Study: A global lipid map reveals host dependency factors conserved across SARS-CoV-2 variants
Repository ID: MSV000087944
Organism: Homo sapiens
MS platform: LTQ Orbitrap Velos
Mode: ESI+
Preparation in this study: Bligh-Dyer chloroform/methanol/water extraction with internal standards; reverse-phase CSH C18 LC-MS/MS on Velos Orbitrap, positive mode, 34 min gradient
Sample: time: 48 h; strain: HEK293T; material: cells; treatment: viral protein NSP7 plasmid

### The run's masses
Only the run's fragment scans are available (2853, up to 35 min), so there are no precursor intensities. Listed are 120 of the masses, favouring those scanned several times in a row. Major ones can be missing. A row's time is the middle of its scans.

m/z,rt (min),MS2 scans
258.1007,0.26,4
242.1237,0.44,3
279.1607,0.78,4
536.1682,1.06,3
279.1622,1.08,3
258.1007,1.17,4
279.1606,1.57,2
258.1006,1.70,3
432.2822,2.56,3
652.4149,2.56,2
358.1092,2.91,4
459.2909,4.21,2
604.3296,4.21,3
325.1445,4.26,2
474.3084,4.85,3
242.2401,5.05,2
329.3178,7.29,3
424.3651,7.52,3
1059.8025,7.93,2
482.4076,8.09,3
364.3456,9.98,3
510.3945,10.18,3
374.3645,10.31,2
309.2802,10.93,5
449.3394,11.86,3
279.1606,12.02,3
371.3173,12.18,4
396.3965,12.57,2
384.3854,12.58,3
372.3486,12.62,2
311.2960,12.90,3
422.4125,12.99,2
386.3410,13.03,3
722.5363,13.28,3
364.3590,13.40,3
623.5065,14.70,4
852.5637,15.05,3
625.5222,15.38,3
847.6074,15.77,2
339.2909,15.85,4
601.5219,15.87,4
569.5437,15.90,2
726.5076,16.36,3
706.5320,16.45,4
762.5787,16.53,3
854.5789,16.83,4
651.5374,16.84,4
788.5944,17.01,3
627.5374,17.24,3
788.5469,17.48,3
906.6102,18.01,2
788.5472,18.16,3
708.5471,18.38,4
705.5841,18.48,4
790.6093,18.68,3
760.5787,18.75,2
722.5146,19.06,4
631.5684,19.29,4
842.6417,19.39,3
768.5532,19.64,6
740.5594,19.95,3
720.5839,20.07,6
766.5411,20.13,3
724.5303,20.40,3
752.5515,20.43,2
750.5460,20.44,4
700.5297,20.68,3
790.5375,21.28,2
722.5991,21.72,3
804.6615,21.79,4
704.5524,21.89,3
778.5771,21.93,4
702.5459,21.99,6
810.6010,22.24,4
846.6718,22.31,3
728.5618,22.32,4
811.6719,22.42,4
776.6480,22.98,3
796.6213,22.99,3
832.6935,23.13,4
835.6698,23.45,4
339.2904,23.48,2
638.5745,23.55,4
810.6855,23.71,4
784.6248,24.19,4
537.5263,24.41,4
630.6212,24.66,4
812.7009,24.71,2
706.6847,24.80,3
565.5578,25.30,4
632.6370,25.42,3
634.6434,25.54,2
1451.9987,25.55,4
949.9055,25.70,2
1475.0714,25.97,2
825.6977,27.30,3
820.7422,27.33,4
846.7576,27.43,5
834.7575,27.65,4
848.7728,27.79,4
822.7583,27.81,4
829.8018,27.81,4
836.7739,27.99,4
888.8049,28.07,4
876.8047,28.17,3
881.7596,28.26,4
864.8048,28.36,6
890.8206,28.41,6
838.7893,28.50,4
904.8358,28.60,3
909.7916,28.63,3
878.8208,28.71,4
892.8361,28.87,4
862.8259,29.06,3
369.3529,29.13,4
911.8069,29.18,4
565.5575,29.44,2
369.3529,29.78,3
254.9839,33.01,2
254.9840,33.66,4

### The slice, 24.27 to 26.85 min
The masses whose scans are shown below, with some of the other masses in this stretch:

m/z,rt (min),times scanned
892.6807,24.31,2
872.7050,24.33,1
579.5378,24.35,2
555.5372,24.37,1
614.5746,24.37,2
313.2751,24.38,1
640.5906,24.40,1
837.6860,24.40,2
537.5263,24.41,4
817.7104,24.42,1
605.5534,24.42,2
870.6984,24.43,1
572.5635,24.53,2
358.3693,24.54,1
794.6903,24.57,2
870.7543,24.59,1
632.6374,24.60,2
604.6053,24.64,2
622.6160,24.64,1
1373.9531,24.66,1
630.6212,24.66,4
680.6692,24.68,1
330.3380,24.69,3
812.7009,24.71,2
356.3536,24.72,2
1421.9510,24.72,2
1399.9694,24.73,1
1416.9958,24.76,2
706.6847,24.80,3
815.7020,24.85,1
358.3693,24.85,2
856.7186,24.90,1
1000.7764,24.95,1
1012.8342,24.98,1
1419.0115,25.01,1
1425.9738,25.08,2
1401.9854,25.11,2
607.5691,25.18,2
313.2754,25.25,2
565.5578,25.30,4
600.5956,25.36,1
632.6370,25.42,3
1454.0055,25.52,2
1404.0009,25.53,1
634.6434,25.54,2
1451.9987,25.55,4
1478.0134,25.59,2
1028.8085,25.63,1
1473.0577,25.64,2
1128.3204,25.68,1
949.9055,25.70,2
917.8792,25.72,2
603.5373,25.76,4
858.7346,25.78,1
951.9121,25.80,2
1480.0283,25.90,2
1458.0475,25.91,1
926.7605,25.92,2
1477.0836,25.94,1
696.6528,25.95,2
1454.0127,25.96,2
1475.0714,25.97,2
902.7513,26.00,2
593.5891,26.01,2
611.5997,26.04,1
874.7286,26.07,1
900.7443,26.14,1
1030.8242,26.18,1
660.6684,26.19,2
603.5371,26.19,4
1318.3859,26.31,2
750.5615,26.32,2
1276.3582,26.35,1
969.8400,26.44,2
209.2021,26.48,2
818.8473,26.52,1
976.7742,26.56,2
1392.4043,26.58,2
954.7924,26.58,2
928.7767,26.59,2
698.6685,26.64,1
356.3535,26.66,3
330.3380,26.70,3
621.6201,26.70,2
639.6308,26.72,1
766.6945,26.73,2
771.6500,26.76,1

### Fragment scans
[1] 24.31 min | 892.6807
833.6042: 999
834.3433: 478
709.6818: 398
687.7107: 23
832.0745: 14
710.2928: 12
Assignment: Ion formula C50H96NNaO8P+; adduct and structure open. This scan alone may not settle the call.

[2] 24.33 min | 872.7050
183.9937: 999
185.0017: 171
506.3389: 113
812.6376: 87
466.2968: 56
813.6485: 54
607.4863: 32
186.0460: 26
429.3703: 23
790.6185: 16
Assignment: Ion formula probably C50H97NO8P+. The selected precursor is its M+2 isotope peak. Confidence 0.63.

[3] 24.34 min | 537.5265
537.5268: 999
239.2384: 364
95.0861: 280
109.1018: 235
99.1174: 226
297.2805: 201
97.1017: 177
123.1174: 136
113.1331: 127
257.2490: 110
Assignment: Tentative formulas, best first: C35H69O3+ 0.88. The first would be C35H68O3 as [M+H]+. If C35H69O3+: peaks explained: 297.2805 C19H37O2+, 257.2490 C16H33O2+, 239.2384 C16H31O+, 123.1174 C9H15+, 113.1331 C8H17+, 109.1018 C8H13+, 99.1174 C7H15+, 97.1017 C7H13+, 95.0861 C7H11+.

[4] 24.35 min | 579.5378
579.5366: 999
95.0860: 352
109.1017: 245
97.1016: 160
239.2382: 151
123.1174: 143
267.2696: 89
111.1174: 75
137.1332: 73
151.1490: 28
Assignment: Ion formula probably C37H71O4+.
Fragment ions:
579.5366 = C37H71O4+ precursor
267.2696 = C18H35O+
239.2382 = C16H31O+
151.1490 = C11H19+
137.1332 = C10H17+
123.1174 = C9H15+
111.1174 = C8H15+
109.1017 = C8H13+
97.1016 = C7H13+
95.0860 = C7H11+

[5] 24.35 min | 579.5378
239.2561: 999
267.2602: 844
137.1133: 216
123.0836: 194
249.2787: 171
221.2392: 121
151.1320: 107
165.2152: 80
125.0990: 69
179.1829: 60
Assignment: Ion formula C37H71O4+; adduct and structure open. This scan alone may not settle the call. Much of the strong signal is not assigned to this ion.

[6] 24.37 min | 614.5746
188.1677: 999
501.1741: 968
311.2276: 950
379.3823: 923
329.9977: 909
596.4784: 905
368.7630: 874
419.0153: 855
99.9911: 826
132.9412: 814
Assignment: Ion formula probably C37H76NO5+.

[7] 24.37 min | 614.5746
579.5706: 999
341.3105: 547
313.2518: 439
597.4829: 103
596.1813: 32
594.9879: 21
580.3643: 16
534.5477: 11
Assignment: Ion formula probably C37H76NO5+. This scan alone may not settle the call. Much of the strong signal is not assigned to this ion.

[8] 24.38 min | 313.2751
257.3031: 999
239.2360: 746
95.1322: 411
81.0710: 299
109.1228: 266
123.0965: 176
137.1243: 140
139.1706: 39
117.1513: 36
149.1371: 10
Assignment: Ion formula probably C19H37O3+. Much of the strong signal is not assigned to this ion.

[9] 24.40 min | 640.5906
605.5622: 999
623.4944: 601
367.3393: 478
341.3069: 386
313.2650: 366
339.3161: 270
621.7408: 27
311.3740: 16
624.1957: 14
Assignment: Ion formula C39H78NO5+; adduct and structure open.

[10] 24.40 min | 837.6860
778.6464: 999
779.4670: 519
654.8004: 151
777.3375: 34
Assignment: Likely formula C47H95N2O6P ([M+Na]+, ion C47H95N2NaO6P+). Confidence 0.92. Class: Sphingolipids. This scan alone may not settle the call.
Fragment ions:
778.6464 = C45H90NNaO5P+ (C2H5NO lost)

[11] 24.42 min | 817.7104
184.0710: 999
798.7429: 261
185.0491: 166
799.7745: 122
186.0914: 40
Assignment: Ion formula probably C47H96N2O6P+. The selected precursor is its M+2 isotope peak.

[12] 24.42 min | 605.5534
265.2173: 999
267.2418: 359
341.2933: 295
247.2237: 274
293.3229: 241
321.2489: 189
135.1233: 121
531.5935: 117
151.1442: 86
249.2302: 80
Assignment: Ion formula C39H73O4+; adduct and structure open. This scan alone may not settle the call.

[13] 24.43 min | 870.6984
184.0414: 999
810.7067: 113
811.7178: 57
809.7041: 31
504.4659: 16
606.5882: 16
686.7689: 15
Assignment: Ion formula probably C50H97NO8P+. Much of the strong signal is not assigned to this ion.

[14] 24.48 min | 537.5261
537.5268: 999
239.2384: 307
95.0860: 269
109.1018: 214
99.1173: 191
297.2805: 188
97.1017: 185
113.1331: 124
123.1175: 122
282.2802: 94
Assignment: Tentative formulas, best first: C35H69O3+ 0.85. The first would be C35H68O3 as [M+H]+. If C35H69O3+: peaks explained: 297.2805 C19H37O2+, 239.2384 C16H31O+, 123.1175 C9H15+, 113.1331 C8H17+, 109.1018 C8H13+, 99.1173 C7H15+, 97.1017 C7H13+, 95.0860 C7H11+.

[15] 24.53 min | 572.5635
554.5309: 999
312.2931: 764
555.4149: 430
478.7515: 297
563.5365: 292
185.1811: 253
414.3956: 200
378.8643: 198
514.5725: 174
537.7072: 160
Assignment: Ion formula probably C35H74NO4+.

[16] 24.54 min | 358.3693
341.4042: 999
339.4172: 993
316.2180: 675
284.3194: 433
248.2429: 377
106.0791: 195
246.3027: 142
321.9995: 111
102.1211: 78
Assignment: Ion formula probably C22H48NO2+. Much of the strong signal is not assigned to this ion.

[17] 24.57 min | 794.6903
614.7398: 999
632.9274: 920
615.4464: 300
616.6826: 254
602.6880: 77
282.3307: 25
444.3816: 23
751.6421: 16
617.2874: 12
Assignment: Ion formula C48H92NO7+; adduct and structure open. This scan alone may not settle the call. Much of the strong signal is not assigned to this ion.

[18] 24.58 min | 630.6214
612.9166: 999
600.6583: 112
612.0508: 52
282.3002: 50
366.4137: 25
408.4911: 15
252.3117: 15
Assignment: Likely inorganic or metal-containing ion. This scan alone may not settle the call. Confidence 0.78.

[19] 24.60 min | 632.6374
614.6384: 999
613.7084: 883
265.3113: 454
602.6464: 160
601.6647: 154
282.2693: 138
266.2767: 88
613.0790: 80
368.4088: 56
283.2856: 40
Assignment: Ion formula C42H82NO2+; adduct and structure open. This scan alone may not settle the call. Much of the strong signal is not assigned to this ion.

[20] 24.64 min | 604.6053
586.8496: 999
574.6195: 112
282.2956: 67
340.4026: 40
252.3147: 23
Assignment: Likely inorganic or metal-containing ion. Confidence 0.80.

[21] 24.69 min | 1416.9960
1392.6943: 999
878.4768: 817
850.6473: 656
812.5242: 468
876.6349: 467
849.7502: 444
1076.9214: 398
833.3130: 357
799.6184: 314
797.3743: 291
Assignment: Ion formula probably C77H144NO17P2+. Much of the strong signal is not assigned to this ion.

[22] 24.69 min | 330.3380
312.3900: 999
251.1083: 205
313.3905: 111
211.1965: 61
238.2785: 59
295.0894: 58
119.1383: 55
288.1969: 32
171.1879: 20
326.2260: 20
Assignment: Ion formula probably C20H44NO2+. Much of the strong signal is not assigned to this ion.

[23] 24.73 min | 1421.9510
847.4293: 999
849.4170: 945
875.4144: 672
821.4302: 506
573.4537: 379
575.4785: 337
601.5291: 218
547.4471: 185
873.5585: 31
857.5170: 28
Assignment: Ion formula probably C77H140NaO17P2+. Another ion of the same compound would help confirm this. Much of the strong signal is not assigned to this ion.

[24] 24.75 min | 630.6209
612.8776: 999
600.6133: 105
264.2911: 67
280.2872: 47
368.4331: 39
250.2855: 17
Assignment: Likely inorganic or metal-containing ion. Confidence 0.80.

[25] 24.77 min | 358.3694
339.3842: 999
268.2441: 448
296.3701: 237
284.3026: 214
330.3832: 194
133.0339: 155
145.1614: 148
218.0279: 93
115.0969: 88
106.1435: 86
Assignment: Ion formula probably C22H48NO2+.

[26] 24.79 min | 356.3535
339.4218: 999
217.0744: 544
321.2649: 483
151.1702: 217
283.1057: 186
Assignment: Ion formula C22H46NO2+; adduct and structure open. Much of the strong signal is not assigned to this ion.

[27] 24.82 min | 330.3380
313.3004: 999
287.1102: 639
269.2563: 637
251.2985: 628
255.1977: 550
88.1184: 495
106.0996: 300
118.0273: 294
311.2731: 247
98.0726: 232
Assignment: Ion formula C20H44NO2+; adduct and structure open. Much of the strong signal is not assigned to this ion.

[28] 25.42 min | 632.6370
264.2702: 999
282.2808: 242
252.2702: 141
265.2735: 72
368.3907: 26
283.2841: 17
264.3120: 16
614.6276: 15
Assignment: Ion formula C42H82NO2+; adduct and structure open. Confidence 1.00. Class: Sphingolipids.
Fragment ions:
282.2808 = C18H36NO+
264.2702 = C18H34N+
252.2702 = C17H34N+

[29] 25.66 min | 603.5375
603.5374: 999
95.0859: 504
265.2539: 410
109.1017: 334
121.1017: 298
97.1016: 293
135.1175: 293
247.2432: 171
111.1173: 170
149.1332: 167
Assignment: Ion formula C39H71O4+; adduct and structure open. Confidence 1.00. Class: Glycerolipids.
Fragment ions:
603.5374 = C39H71O4+ precursor
265.2539 = C18H33O+
247.2432 = C18H31+
149.1332 = C11H17+
135.1175 = C10H15+
121.1017 = C9H13+
111.1173 = C8H15+
109.1017 = C8H13+
97.1016 = C7H13+
95.0859 = C7H11+

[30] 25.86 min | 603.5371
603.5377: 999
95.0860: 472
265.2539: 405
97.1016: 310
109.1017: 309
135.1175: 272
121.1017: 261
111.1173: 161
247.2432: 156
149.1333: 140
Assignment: Ion formula C39H71O4+; adduct and structure open. Confidence 1.00. Class: Glycerolipids.
Fragment ions:
603.5377 = C39H71O4+ precursor
265.2539 = C18H33O+
247.2432 = C18H31+
149.1333 = C11H17+
135.1175 = C10H15+
121.1017 = C9H13+
111.1173 = C8H15+
109.1017 = C8H13+
97.1016 = C7H13+
95.0860 = C7H11+

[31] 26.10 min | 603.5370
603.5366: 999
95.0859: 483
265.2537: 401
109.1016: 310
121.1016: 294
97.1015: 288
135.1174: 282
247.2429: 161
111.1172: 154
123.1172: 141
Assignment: Likely formula C39H72O5 ([M+H-H2O]+, ion C39H71O4+). Confidence 0.96. Class: Glycerolipids.
Fragment ions:
603.5366 = C39H71O4+ precursor
265.2537 = C18H33O+
247.2429 = C18H31+
135.1174 = C10H15+
123.1172 = C9H15+
121.1016 = C9H13+
111.1172 = C8H15+
109.1016 = C8H13+
97.1015 = C7H13+
95.0859 = C7H11+

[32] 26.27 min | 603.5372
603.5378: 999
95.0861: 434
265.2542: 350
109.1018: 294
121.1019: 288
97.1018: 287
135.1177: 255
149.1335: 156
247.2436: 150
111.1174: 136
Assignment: Likely formula C39H72O5 ([M+H-H2O]+, ion C39H71O4+). Confidence 0.96. Class: Glycerolipids.
Fragment ions:
603.5378 = C39H71O4+ precursor
265.2542 = C18H33O+
247.2436 = C18H31+
149.1335 = C11H17+
135.1177 = C10H15+
121.1019 = C9H13+
111.1174 = C8H15+
109.1018 = C8H13+
97.1018 = C7H13+
95.0861 = C7H11+

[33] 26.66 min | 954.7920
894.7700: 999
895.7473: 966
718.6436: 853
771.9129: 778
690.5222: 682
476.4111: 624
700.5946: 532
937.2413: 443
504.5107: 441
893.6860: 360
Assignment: Ion formula probably C56H109NO8P+. Another ion of the same compound would help confirm this.

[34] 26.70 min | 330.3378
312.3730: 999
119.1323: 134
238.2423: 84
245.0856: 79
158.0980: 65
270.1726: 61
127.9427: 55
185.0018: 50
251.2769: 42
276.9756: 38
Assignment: Ion formula probably C20H44NO2+. Much of the strong signal is not assigned to this ion.

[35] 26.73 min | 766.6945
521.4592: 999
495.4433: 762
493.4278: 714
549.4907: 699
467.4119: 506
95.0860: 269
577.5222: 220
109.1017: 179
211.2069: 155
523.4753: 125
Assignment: Lipid: TG 44:1 (C47H88O6, [M+NH4]+). Only the total of carbons and double bonds is known.
Fragment ions:
577.5222 = C37H69O4+ (C10H23NO2 lost)
549.4907 = C35H65O4+
523.4753 = C33H63O4+
521.4592 = C33H61O4+
495.4433 = C31H59O4+
493.4278 = C31H57O4+
467.4119 = C29H55O4+
211.2069 = C14H27O+
109.1017 = C8H13+
95.0860 = C7H11+

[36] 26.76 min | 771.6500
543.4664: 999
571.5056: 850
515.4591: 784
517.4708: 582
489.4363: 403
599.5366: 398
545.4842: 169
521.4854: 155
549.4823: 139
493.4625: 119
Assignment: Appears at about the same time as scan 35, and the two masses fit one molecule, C47H88O6, as [M+NH4]+ there and [M+Na]+ here. The ion is then C47H88NaO6+.

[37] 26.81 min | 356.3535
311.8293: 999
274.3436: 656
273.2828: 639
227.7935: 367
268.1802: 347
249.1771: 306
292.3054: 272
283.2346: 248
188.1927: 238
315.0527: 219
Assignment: Ion formula probably C22H46NO2+. Much of the strong signal is not assigned to this ion.

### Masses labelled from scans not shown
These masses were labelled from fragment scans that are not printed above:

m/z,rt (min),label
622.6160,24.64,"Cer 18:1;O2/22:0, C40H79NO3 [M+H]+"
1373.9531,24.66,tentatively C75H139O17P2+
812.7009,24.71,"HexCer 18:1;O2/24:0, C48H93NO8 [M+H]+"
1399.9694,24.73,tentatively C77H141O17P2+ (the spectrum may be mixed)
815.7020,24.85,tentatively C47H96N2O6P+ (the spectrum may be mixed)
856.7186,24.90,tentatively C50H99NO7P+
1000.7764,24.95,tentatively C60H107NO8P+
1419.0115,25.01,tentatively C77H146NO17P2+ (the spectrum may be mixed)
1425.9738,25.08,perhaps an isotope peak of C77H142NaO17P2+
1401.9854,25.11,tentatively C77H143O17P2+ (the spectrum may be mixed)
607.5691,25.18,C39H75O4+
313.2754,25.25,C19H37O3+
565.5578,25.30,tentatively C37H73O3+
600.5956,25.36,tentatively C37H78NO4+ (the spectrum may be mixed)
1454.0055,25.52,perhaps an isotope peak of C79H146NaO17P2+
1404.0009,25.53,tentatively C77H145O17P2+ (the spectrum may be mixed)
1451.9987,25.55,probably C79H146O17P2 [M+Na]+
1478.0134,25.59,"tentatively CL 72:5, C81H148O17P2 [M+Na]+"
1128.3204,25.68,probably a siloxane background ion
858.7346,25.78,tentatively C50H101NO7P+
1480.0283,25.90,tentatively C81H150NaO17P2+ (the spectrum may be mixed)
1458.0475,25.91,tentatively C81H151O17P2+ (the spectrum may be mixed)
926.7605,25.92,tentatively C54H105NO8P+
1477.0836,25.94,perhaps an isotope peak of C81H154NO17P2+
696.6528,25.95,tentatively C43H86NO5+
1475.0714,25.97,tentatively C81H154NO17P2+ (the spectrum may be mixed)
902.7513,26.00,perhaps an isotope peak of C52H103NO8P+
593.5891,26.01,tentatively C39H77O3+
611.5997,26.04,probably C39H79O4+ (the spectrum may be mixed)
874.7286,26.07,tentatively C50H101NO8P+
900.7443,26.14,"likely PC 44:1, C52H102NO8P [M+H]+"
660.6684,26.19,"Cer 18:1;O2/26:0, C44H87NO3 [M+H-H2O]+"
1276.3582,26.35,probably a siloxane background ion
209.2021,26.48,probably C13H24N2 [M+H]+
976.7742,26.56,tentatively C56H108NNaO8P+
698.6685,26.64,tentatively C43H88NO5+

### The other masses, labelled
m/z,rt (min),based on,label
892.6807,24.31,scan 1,probably C50H96NNaO8P+
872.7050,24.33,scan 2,perhaps an isotope peak of C50H97NO8P+
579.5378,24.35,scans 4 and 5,tentatively C37H71O4+
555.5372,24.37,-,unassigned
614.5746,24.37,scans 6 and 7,tentatively C37H76NO5+
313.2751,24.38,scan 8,tentatively C19H37O3+ (the spectrum may be mixed)
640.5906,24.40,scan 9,probably C39H78NO5+
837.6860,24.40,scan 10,probably C47H95N2O6P [M+Na]+
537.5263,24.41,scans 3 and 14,unassigned
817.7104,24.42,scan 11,perhaps an isotope peak of C47H96N2O6P+
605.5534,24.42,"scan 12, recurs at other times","probably C39H73O4+ (perhaps background, or a peak's tail)"
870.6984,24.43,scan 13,tentatively C50H97NO8P+ (the spectrum may be mixed)
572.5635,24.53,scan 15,tentatively C35H74NO4+
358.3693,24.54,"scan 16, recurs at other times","tentatively C22H48NO2+ (the spectrum may be mixed) (perhaps background, or a peak's tail)"
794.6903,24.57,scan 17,probably C48H92NO7+ (the spectrum may be mixed)
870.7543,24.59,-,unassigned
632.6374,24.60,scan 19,probably C42H82NO2+ (the spectrum may be mixed)
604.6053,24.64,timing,probably [M+H-H2O]+ of the molecule that gives 622.6160 (Cer 18:1;O2/22:0)
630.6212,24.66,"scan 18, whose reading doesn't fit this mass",unassigned
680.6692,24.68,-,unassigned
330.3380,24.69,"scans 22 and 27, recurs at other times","tentatively C20H44NO2+ (the spectrum may be mixed) (perhaps background, or a peak's tail)"
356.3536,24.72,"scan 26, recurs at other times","probably C22H46NO2+ (the spectrum may be mixed) (perhaps background, or a peak's tail)"
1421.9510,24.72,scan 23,tentatively C77H140NaO17P2+ (the spectrum may be mixed)
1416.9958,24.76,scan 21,tentatively C77H144NO17P2+ (the spectrum may be mixed)
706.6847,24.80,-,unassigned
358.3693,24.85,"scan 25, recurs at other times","tentatively C22H48NO2+ (perhaps background, or a peak's tail)"
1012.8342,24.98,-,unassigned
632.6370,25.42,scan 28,C42H82NO2+
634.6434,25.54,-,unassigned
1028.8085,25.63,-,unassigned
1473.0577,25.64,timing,probably [M+NH4]+ of the molecule that gives 1478.0134 (tentatively CL 72:5)
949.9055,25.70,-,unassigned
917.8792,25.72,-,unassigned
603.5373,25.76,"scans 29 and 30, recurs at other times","C39H71O4+ (perhaps background, or a peak's tail)"
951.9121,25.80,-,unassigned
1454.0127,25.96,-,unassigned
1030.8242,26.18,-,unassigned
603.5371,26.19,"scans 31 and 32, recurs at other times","probably C39H72O5 [M+H-H2O]+ (perhaps background, or a peak's tail)"
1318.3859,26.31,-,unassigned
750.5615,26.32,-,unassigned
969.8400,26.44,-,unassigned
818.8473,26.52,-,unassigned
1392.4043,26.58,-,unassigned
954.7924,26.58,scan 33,tentatively C56H109NO8P+
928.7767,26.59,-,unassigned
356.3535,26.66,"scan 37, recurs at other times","tentatively C22H46NO2+ (the spectrum may be mixed) (perhaps background, or a peak's tail)"
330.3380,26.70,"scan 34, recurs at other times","tentatively C20H44NO2+ (the spectrum may be mixed) (perhaps background, or a peak's tail)"
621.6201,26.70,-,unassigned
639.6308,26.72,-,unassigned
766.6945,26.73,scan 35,"TG 44:1, C47H88O6 [M+NH4]+"
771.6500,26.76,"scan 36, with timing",probably [M+Na]+ of the molecule that gives 766.6945 (TG 44:1)

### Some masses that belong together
- At 24.64 min, 2 masses probably come from one molecule, Cer 18:1;O2/22:0 (C40H79NO3): 622.6160 [M+H]+ and 604.6053 [M+H-H2O]+.
- At 25.59 min, 2 masses probably come from one molecule, tentatively CL 72:5 (C81H148O17P2): 1478.0134 [M+Na]+ and 1473.0577 [M+NH4]+.
- At 26.73 min, 2 masses probably come from one molecule, TG 44:1 (C47H88O6): 766.6945 [M+NH4]+ and 771.6500 [M+Na]+.